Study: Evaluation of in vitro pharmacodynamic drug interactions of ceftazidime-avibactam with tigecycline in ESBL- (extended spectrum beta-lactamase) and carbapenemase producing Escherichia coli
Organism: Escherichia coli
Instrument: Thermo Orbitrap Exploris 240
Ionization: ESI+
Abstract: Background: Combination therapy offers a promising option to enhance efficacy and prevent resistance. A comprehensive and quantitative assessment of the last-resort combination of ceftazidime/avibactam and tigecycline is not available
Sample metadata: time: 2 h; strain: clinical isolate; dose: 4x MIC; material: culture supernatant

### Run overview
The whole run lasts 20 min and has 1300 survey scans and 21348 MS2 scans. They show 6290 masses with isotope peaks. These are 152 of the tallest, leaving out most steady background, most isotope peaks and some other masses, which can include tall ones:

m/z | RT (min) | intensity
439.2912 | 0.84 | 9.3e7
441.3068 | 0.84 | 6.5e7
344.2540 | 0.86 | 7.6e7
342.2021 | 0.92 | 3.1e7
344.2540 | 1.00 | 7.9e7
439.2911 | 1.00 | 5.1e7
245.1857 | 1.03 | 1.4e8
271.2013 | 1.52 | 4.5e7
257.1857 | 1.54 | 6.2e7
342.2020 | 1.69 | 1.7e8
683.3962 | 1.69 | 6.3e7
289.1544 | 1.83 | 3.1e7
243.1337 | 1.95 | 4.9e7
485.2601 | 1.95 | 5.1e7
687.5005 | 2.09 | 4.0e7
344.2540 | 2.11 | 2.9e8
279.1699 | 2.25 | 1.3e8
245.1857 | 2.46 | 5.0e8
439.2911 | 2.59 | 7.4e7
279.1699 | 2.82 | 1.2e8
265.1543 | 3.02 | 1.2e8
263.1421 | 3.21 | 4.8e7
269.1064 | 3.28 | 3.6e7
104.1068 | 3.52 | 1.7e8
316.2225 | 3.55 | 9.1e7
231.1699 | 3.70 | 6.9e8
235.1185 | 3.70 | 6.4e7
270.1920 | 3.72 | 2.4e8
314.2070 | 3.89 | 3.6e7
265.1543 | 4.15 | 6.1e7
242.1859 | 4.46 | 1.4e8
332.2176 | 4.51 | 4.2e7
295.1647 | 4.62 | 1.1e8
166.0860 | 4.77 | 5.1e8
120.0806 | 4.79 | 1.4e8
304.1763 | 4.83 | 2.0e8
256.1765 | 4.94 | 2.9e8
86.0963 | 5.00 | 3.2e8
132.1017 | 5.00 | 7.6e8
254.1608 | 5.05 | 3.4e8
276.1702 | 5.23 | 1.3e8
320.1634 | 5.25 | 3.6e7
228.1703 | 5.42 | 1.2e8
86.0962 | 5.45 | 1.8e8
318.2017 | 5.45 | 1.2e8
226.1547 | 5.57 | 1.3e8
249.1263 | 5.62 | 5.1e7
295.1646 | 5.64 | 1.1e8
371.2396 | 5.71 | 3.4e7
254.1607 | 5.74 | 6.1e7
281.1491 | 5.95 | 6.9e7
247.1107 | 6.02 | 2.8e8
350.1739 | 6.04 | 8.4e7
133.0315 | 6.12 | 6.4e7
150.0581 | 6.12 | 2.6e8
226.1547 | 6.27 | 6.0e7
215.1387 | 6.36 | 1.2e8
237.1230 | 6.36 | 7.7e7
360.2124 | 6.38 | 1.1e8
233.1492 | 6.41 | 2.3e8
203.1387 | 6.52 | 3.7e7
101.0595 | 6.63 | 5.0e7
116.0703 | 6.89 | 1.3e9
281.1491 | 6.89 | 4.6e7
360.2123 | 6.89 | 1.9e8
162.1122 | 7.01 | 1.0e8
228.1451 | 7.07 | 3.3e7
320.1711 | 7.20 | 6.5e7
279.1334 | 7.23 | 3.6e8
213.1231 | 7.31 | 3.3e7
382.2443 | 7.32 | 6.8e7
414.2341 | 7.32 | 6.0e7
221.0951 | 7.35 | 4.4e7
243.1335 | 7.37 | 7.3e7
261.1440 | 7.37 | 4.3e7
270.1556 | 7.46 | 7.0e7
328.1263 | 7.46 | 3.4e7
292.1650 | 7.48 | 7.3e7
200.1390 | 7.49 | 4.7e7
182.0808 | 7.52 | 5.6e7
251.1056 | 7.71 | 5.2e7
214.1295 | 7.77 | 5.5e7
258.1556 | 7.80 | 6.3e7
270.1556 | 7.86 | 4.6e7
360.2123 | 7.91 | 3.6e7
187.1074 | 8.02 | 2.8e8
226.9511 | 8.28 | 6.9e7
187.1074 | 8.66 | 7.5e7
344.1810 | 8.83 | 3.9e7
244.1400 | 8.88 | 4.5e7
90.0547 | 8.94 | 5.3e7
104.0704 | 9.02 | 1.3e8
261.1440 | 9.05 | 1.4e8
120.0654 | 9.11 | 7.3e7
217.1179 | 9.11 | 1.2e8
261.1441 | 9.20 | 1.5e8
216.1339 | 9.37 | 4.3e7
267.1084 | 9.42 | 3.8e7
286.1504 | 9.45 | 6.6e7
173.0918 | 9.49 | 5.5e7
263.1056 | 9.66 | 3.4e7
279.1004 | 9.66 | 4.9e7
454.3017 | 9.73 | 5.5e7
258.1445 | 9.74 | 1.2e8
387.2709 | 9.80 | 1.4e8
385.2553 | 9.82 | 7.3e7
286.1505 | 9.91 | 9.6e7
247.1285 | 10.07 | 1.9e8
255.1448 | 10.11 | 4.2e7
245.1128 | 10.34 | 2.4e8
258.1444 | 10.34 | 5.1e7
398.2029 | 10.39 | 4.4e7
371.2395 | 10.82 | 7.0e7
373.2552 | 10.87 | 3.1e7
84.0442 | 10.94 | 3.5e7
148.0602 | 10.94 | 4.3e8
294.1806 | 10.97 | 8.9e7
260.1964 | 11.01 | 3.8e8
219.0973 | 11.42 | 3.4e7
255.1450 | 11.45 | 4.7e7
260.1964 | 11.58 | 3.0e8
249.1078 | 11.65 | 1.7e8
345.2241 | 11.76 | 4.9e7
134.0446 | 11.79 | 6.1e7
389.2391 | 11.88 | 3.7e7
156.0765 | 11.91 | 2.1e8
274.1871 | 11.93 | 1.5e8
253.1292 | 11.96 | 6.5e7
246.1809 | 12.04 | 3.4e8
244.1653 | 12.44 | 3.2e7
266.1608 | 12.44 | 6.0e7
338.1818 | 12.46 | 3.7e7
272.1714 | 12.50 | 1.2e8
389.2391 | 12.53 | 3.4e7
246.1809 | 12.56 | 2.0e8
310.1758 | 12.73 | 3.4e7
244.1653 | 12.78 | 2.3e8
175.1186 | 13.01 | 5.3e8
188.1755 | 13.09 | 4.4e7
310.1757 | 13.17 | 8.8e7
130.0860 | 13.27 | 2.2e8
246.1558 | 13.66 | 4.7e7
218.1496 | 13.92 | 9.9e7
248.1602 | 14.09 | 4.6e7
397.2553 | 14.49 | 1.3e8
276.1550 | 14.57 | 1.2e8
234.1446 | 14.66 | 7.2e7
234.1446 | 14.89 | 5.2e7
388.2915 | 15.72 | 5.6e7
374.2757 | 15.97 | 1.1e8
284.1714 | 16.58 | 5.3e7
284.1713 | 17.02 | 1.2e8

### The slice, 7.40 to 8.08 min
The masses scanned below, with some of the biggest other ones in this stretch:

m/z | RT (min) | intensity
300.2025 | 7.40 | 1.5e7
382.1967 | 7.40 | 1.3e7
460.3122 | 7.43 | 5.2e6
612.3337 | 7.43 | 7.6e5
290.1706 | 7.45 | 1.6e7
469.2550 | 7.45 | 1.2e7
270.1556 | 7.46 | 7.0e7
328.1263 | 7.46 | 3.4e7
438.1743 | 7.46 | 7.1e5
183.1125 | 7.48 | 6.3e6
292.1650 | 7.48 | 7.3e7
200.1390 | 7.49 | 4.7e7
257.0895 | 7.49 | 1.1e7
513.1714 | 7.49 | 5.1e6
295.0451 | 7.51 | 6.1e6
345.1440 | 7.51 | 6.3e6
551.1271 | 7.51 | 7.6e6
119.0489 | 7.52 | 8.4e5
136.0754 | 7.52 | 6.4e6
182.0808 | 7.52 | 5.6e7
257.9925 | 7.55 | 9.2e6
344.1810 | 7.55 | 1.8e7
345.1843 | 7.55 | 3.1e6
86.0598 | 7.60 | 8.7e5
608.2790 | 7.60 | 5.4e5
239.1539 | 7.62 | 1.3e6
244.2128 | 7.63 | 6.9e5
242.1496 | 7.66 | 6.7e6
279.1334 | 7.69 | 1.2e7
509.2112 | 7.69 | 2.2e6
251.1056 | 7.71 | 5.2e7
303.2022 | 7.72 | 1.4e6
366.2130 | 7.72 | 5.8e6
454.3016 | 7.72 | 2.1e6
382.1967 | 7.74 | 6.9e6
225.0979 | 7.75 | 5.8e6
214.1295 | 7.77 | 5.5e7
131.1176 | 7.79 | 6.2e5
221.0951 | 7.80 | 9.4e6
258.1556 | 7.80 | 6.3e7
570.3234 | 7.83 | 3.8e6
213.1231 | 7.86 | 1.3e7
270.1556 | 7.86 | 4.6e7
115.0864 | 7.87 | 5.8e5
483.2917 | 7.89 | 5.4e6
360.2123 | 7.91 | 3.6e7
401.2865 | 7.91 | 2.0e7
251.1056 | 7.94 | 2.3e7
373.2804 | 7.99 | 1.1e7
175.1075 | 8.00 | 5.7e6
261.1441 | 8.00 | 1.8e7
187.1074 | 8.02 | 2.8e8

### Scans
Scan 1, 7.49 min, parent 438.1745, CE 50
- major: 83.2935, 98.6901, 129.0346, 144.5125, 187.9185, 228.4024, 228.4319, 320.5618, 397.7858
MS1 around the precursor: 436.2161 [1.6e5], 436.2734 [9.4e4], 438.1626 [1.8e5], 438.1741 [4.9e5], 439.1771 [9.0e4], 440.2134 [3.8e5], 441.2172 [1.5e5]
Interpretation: The ion is C20H25N5NaO5+. Another ion of the same compound would help confirm this. Much of the strong signal is not assigned to this ion.

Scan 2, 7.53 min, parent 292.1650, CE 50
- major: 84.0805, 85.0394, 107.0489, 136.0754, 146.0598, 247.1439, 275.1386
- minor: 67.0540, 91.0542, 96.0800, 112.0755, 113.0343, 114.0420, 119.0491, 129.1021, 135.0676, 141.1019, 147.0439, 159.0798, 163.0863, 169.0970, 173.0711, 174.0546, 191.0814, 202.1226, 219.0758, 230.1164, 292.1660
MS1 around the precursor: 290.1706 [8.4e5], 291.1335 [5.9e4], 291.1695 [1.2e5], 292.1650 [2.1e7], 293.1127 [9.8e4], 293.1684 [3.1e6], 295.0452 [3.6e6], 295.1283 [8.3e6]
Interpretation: The ion is C15H22N3O3+. Likely class: Carboxylic acids and derivatives.
Assigned peaks:
292.1660: C15H22N3O3+ (precursor)
275.1386: C15H19N2O3+
247.1439: C14H19N2O2+
202.1226: C13H16NO+
191.0814: C10H11N2O2+
169.0970: C8H13N2O2+
163.0863: C9H11N2O+
146.0598: C9H8NO+
141.1019: C7H13N2O+
136.0754: C8H10NO+
129.1021: C6H13N2O+
119.0491: C8H7O+
113.0343: C4H5N2O2+
112.0755: C6H10NO+
107.0489: C7H7O+
91.0542: C7H7+
85.0394: C3H5N2O+
84.0805: C5H10N+
67.0540: C5H7+

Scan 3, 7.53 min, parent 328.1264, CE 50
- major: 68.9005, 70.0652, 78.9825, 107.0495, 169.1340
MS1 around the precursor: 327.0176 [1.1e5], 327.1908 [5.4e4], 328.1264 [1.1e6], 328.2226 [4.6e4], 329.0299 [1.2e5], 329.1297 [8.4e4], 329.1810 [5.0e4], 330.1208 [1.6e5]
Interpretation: The ion is C12H23KN3O5+. Another ion of the same compound would help confirm this.
Assigned peaks:
169.1340: C9H17N2O+
107.0495: C7H7O+
70.0652: C4H8N+

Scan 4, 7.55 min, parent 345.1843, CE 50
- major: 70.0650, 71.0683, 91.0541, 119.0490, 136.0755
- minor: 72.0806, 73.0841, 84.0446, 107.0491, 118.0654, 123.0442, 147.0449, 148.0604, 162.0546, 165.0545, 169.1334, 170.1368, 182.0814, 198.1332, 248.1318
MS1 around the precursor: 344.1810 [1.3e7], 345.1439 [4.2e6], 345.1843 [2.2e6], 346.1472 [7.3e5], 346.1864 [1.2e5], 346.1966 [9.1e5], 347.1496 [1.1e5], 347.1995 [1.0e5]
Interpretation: Ion C15H26N3O6+, likely [M+H]+ of C15H25N3O6; structure open. What was isolated is the M+1 isotope of that ion. The spectrum may be mixed.

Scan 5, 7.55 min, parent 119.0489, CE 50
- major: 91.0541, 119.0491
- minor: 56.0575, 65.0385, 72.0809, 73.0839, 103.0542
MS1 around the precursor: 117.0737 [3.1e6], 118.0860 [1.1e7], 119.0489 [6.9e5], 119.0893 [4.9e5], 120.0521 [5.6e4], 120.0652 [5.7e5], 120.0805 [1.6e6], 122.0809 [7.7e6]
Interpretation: The ion is C8H7O+.
Assigned peaks:
119.0491: C8H7O+ (precursor)
91.0541: C7H7+
65.0385: C5H5+

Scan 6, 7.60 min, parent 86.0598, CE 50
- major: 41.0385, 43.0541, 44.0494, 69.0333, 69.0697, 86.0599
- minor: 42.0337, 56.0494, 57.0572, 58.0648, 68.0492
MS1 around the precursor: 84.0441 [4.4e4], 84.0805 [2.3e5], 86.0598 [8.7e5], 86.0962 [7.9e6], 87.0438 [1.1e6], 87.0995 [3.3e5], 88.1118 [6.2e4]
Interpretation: The ion is C4H8NO+. Possibly formed in the source.
Assigned peaks:
86.0599: C4H8NO+ (precursor)
69.0333: C4H5O+
58.0648: C3H8N+
44.0494: C2H6N+
43.0541: C3H7+
42.0337: C2H4N+
41.0385: C3H5+

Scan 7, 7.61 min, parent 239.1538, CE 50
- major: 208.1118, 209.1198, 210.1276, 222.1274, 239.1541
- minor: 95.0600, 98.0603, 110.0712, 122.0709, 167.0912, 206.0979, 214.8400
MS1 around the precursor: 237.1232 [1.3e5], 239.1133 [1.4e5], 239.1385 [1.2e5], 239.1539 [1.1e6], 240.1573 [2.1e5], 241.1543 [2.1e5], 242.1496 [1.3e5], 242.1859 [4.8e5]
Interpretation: The ion is C16H19N2+.
Assigned peaks:
239.1541: C16H19N2+ (precursor)
222.1274: C16H16N+
210.1276: C15H16N+
209.1198: C15H15N+•
208.1118: C15H14N+
95.0600: C5H7N2+

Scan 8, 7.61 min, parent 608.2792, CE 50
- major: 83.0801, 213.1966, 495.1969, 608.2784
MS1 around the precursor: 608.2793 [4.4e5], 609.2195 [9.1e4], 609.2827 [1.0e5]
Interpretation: Ion C25H43KN7O8+, likely [M+K]+ of C25H43N7O8; structure open. Another ion of the same compound would help confirm this.
Assigned peaks:
608.2784: C25H43KN7O8+ (precursor)
495.1969: C19H32KN6O7+
213.1966: C12H25N2O+

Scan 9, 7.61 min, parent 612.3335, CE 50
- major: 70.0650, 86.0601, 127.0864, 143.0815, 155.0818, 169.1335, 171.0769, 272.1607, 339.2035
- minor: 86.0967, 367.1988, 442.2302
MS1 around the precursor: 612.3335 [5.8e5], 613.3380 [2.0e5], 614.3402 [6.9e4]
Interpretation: Ion C27H46N7O9+, likely [M+H]+ of C27H45N7O9; structure open.
Assigned peaks:
442.2302: C19H32N5O7+
367.1988: C19H29NO6+•
339.2035: C18H29NO5+•
171.0769: C7H11N2O3+
169.1335: C9H17N2O+
155.0818: C7H11N2O2+
143.0815: C6H11N2O2+
127.0864: C6H11N2O+
86.0967: C5H12N+
86.0601: C4H8NO+
70.0650: C4H8N+

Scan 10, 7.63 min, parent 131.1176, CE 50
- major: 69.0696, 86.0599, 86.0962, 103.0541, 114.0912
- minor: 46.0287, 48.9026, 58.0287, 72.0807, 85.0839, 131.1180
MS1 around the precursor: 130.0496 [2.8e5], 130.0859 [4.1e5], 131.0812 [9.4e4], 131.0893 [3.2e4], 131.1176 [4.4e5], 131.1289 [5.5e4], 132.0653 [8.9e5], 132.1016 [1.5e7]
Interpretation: Tentatively N-(5-aminopentyl)formamide, NCCCCCNC=O (C6H14N2O, [M+H]+).
Possible structures for C6H14N2O [M+H]+ (probability):
N-(5-aminopentyl)formamide, NCCCCCNC=O, p=0.51
N-(1-aminopentyl)formamide, CCCCC(N)NC=O, p=0.04
other, p=0.45
Assigned peaks:
131.1180: C6H15N2O+ (precursor)
114.0912: C6H12NO+
86.0962: C5H12N+
86.0599: C4H8NO+
72.0807: C4H10N+
69.0696: C5H9+
58.0287: C2H4NO+
46.0287: CH4NO+

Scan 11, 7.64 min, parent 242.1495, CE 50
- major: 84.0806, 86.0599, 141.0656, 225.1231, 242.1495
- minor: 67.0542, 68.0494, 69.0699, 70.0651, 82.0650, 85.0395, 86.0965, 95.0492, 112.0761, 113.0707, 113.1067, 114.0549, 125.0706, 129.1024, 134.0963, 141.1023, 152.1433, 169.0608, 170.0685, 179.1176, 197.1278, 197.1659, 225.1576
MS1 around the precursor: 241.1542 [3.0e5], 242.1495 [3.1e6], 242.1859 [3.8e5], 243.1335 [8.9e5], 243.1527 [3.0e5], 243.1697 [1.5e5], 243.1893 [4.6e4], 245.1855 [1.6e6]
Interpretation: Ion C11H20N3O3+, likely [M+H]+ of C11H19N3O3; structure open. Likely class: Carboxylic acids and derivatives.
Possible structures for C11H19N3O3 [M+H]+ (probability):
NCCCCC1NC(=O)C2CC(O)CN2C1=O (in silico), p=0.12
other, p=0.88
Assigned peaks:
242.1495: C11H20N3O3+ (precursor)
225.1231: C11H17N2O3+
197.1278: C10H17N2O2+
179.1176: C10H15N2O+
170.0685: C7H10N2O3+•
169.0608: C7H9N2O3+
141.0656: C6H9N2O2+
112.0761: C6H10NO+
86.0599: C4H8NO+
84.0806: C5H10N+
70.0651: C4H8N+
68.0494: C4H6N+

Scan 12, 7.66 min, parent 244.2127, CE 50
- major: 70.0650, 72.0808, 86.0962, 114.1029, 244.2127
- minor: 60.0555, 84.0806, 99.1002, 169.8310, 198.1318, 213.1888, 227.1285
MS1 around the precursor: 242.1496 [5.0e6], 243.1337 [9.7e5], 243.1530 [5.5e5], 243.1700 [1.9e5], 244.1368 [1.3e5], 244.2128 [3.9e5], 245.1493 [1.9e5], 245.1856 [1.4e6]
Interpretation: Ion C11H26N5O+, likely [M+H]+ of C11H25N5O; structure open.
Possible structures for C11H25N5O [M+H]+ (probability):
CC(C)CC(N)C(=O)NCCCCNC(=N)N (in silico), p=0.07
CCC(C)C(N)C(=O)NCCCCNC(=N)N (in silico), p=0.06
other, p=0.87
Assigned peaks:
244.2127: C11H26N5O+ (precursor)
114.1029: C5H12N3+
86.0962: C5H12N+
84.0806: C5H10N+
72.0808: C4H10N+
70.0650: C4H8N+

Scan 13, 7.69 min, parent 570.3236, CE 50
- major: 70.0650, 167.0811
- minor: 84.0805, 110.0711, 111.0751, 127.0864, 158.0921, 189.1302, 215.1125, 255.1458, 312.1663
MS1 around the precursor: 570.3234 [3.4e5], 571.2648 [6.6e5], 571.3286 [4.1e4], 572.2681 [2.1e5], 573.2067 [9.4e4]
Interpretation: Ion C25H44N7O8+, likely [M+H]+ of C25H43N7O8; structure open. This scan alone may not settle the call.
Assigned peaks:
312.1663: C13H22N5O4+
255.1458: C11H19N4O3+
167.0811: C8H11N2O2+
127.0864: C6H11N2O+
110.0711: C5H8N3+
84.0805: C5H10N+
70.0650: C4H8N+

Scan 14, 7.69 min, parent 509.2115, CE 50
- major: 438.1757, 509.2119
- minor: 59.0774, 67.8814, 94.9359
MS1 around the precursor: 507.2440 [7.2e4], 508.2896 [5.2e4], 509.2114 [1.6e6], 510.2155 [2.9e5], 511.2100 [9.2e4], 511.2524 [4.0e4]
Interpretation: Ion C20H34KN6O7+, likely [M+K]+ of C20H34N6O7; structure open. Another ion of the same compound would help confirm this.

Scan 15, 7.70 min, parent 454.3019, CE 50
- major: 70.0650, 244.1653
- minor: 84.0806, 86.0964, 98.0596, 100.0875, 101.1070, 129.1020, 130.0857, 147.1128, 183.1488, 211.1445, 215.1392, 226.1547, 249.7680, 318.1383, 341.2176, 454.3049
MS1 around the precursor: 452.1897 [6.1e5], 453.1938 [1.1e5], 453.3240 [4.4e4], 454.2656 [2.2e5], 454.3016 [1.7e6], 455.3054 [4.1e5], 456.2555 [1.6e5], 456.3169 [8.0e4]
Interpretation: Ion C22H40N5O5+, likely [M+H]+ of C22H39N5O5; structure open.
Possible structures for C22H39N5O5 [M+H]+ (probability):
CCC(C)C(N)C(=O)N1CCCC1C(=O)N1CCCC1C(=O)NC(CCCCN)C(=O)O (in silico), p=0.20
other, p=0.80
Assigned peaks:
454.3049: C22H40N5O5+ (precursor)
341.2176: C16H29N4O4+
244.1653: C11H22N3O3+
226.1547: C11H20N3O2+
183.1488: C10H19N2O+
147.1128: C6H15N2O2+
130.0857: C6H12NO2+
129.1020: C6H13N2O+
86.0964: C5H12N+
84.0806: C5H10N+
70.0650: C4H8N+

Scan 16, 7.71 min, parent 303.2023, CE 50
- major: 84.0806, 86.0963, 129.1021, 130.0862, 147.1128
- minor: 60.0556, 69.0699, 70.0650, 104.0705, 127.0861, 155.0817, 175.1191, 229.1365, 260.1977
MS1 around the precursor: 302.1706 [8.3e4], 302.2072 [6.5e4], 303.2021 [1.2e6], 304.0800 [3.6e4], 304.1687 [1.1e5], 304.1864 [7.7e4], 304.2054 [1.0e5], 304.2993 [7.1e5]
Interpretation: Ion C13H27N4O4+, likely [M+H]+ of C13H26N4O4; structure open.
Possible structures for C13H26N4O4 [M+H]+ (probability):
CCC(C)C(NC(N)=O)C(=O)NC(CCCCN)C(=O)O (in silico), p=0.17
other, p=0.83
Assigned peaks:
175.1191: C6H15N4O2+
155.0817: C7H11N2O2+
147.1128: C6H15N2O2+
130.0862: C6H12NO2+
129.1021: C6H13N2O+
86.0963: C5H12N+
84.0806: C5H10N+
70.0650: C4H8N+
69.0699: C5H9+

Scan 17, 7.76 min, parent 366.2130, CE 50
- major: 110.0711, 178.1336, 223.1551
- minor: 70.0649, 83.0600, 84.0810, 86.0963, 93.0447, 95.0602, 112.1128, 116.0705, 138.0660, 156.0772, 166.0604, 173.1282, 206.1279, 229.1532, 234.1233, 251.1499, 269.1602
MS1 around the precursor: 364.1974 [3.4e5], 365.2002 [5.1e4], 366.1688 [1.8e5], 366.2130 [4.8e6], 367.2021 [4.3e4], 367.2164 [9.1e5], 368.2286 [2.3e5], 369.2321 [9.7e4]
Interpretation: Tentatively CCC(C)C(N)C(=O)NC(Cc1cnc[nH]1)C(=O)N1CCCC1C(=O)O or a related isomer (C17H27N5O4, [M+H]+).
Possible structures for C17H27N5O4 [M+H]+ (probability):
CCC(C)C(N)C(=O)NC(Cc1cnc[nH]1)C(=O)N1CCCC1C(=O)O, p=0.10
CCC(C)C(NC(=O)C(N)Cc1cnc[nH]1)C(=O)N1CCCC1C(=O)O, p=0.07
other, p=0.83
Assigned peaks:
251.1499: C12H19N4O2+
223.1551: C11H19N4O+
178.1336: C10H16N3+
116.0705: C5H10NO2+
110.0711: C5H8N3+
95.0602: C5H7N2+
93.0447: C5H5N2+
86.0963: C5H12N+
83.0600: C4H7N2+
70.0649: C4H8N+

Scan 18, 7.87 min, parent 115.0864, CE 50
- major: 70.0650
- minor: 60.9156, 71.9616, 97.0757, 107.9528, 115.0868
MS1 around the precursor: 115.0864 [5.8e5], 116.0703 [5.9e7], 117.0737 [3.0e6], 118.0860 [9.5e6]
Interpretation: Neutral losses: CH3NO to 70.0650. Low-mass fragments fit 70.0650 C4H8N+. Commonly read as 70.0650 (proline immonium), though other structures fit.

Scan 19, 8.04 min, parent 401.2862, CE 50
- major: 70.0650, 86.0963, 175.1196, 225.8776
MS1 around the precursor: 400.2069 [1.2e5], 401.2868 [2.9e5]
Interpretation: leucylisoleucylarginine, CCC(C)C(NC(=O)C(N)CC(C)C)C(=O)NC(CCCN=C(N)N)C(=O)O or a close isomer (C18H36N6O4, [M+H]+).
Assigned peaks:
175.1196: C6H15N4O2+
86.0963: C5H12N+
70.0650: C4H8N+

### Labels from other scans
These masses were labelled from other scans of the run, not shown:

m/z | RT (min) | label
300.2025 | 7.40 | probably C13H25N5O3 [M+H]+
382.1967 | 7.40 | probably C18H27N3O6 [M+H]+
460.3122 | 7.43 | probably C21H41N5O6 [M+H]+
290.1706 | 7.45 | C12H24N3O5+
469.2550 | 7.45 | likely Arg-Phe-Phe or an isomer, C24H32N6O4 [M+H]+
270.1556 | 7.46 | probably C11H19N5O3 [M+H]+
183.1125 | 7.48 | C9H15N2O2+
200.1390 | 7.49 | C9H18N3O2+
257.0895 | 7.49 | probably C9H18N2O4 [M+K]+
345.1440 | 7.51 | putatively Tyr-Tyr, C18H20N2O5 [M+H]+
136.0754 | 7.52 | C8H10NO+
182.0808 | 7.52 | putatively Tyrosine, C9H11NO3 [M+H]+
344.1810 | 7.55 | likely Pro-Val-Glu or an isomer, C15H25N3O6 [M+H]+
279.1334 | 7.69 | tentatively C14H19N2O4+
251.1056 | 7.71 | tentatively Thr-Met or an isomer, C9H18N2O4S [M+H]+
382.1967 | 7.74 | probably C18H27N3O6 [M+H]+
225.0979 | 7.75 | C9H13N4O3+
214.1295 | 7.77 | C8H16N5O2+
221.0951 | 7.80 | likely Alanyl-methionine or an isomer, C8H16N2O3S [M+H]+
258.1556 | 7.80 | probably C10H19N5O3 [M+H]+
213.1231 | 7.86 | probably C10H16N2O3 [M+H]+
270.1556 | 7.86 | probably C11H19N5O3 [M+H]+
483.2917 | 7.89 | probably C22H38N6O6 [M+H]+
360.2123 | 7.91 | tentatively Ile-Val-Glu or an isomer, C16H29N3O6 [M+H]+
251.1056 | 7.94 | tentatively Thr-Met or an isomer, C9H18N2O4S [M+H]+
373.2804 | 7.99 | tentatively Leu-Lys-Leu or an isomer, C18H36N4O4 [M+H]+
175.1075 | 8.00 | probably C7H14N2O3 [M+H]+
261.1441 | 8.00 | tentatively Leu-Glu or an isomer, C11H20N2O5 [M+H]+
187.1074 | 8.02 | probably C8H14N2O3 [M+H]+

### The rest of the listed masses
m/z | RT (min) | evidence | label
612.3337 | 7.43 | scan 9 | probably C27H45N7O9 [M+H]+
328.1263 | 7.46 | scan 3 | probably C12H23KN3O5+
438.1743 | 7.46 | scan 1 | probably C20H25N5NaO5+ (the spectrum may be mixed)
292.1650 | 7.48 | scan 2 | C15H22N3O3+
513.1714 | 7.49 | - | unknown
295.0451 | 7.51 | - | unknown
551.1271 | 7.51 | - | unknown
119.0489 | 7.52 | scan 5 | C8H7O+
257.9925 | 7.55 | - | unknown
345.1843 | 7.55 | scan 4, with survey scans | probably an isotope peak of 344.1810
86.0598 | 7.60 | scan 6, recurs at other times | C4H8NO+ (perhaps background, or a peak's tail)
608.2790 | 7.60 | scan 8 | probably C25H43N7O8 [M+K]+
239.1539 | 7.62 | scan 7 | C16H19N2+
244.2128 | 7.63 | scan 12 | probably C11H25N5O [M+H]+
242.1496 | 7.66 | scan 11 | probably C11H19N3O3 [M+H]+
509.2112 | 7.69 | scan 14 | probably C20H34N6O7 [M+K]+
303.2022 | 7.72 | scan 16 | probably C13H26N4O4 [M+H]+
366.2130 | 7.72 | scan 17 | tentatively CCC(C)C(N)C(=O)NC(Cc1cnc[nH]1)C(=O)N1CCCC1C(=O)O or an isomer, C17H27N5O4 [M+H]+
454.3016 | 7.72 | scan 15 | probably C22H39N5O5 [M+H]+
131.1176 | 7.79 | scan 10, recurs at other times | tentatively N-(5-aminopentyl)formamide, C6H14N2O [M+H]+ (perhaps background, or a peak's tail)
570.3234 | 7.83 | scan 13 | probably C25H43N7O8 [M+H]+
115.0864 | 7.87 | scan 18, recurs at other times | unknown (perhaps background, or a peak's tail)
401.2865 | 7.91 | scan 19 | leucylisoleucylarginine or an isomer, C18H36N6O4 [M+H]+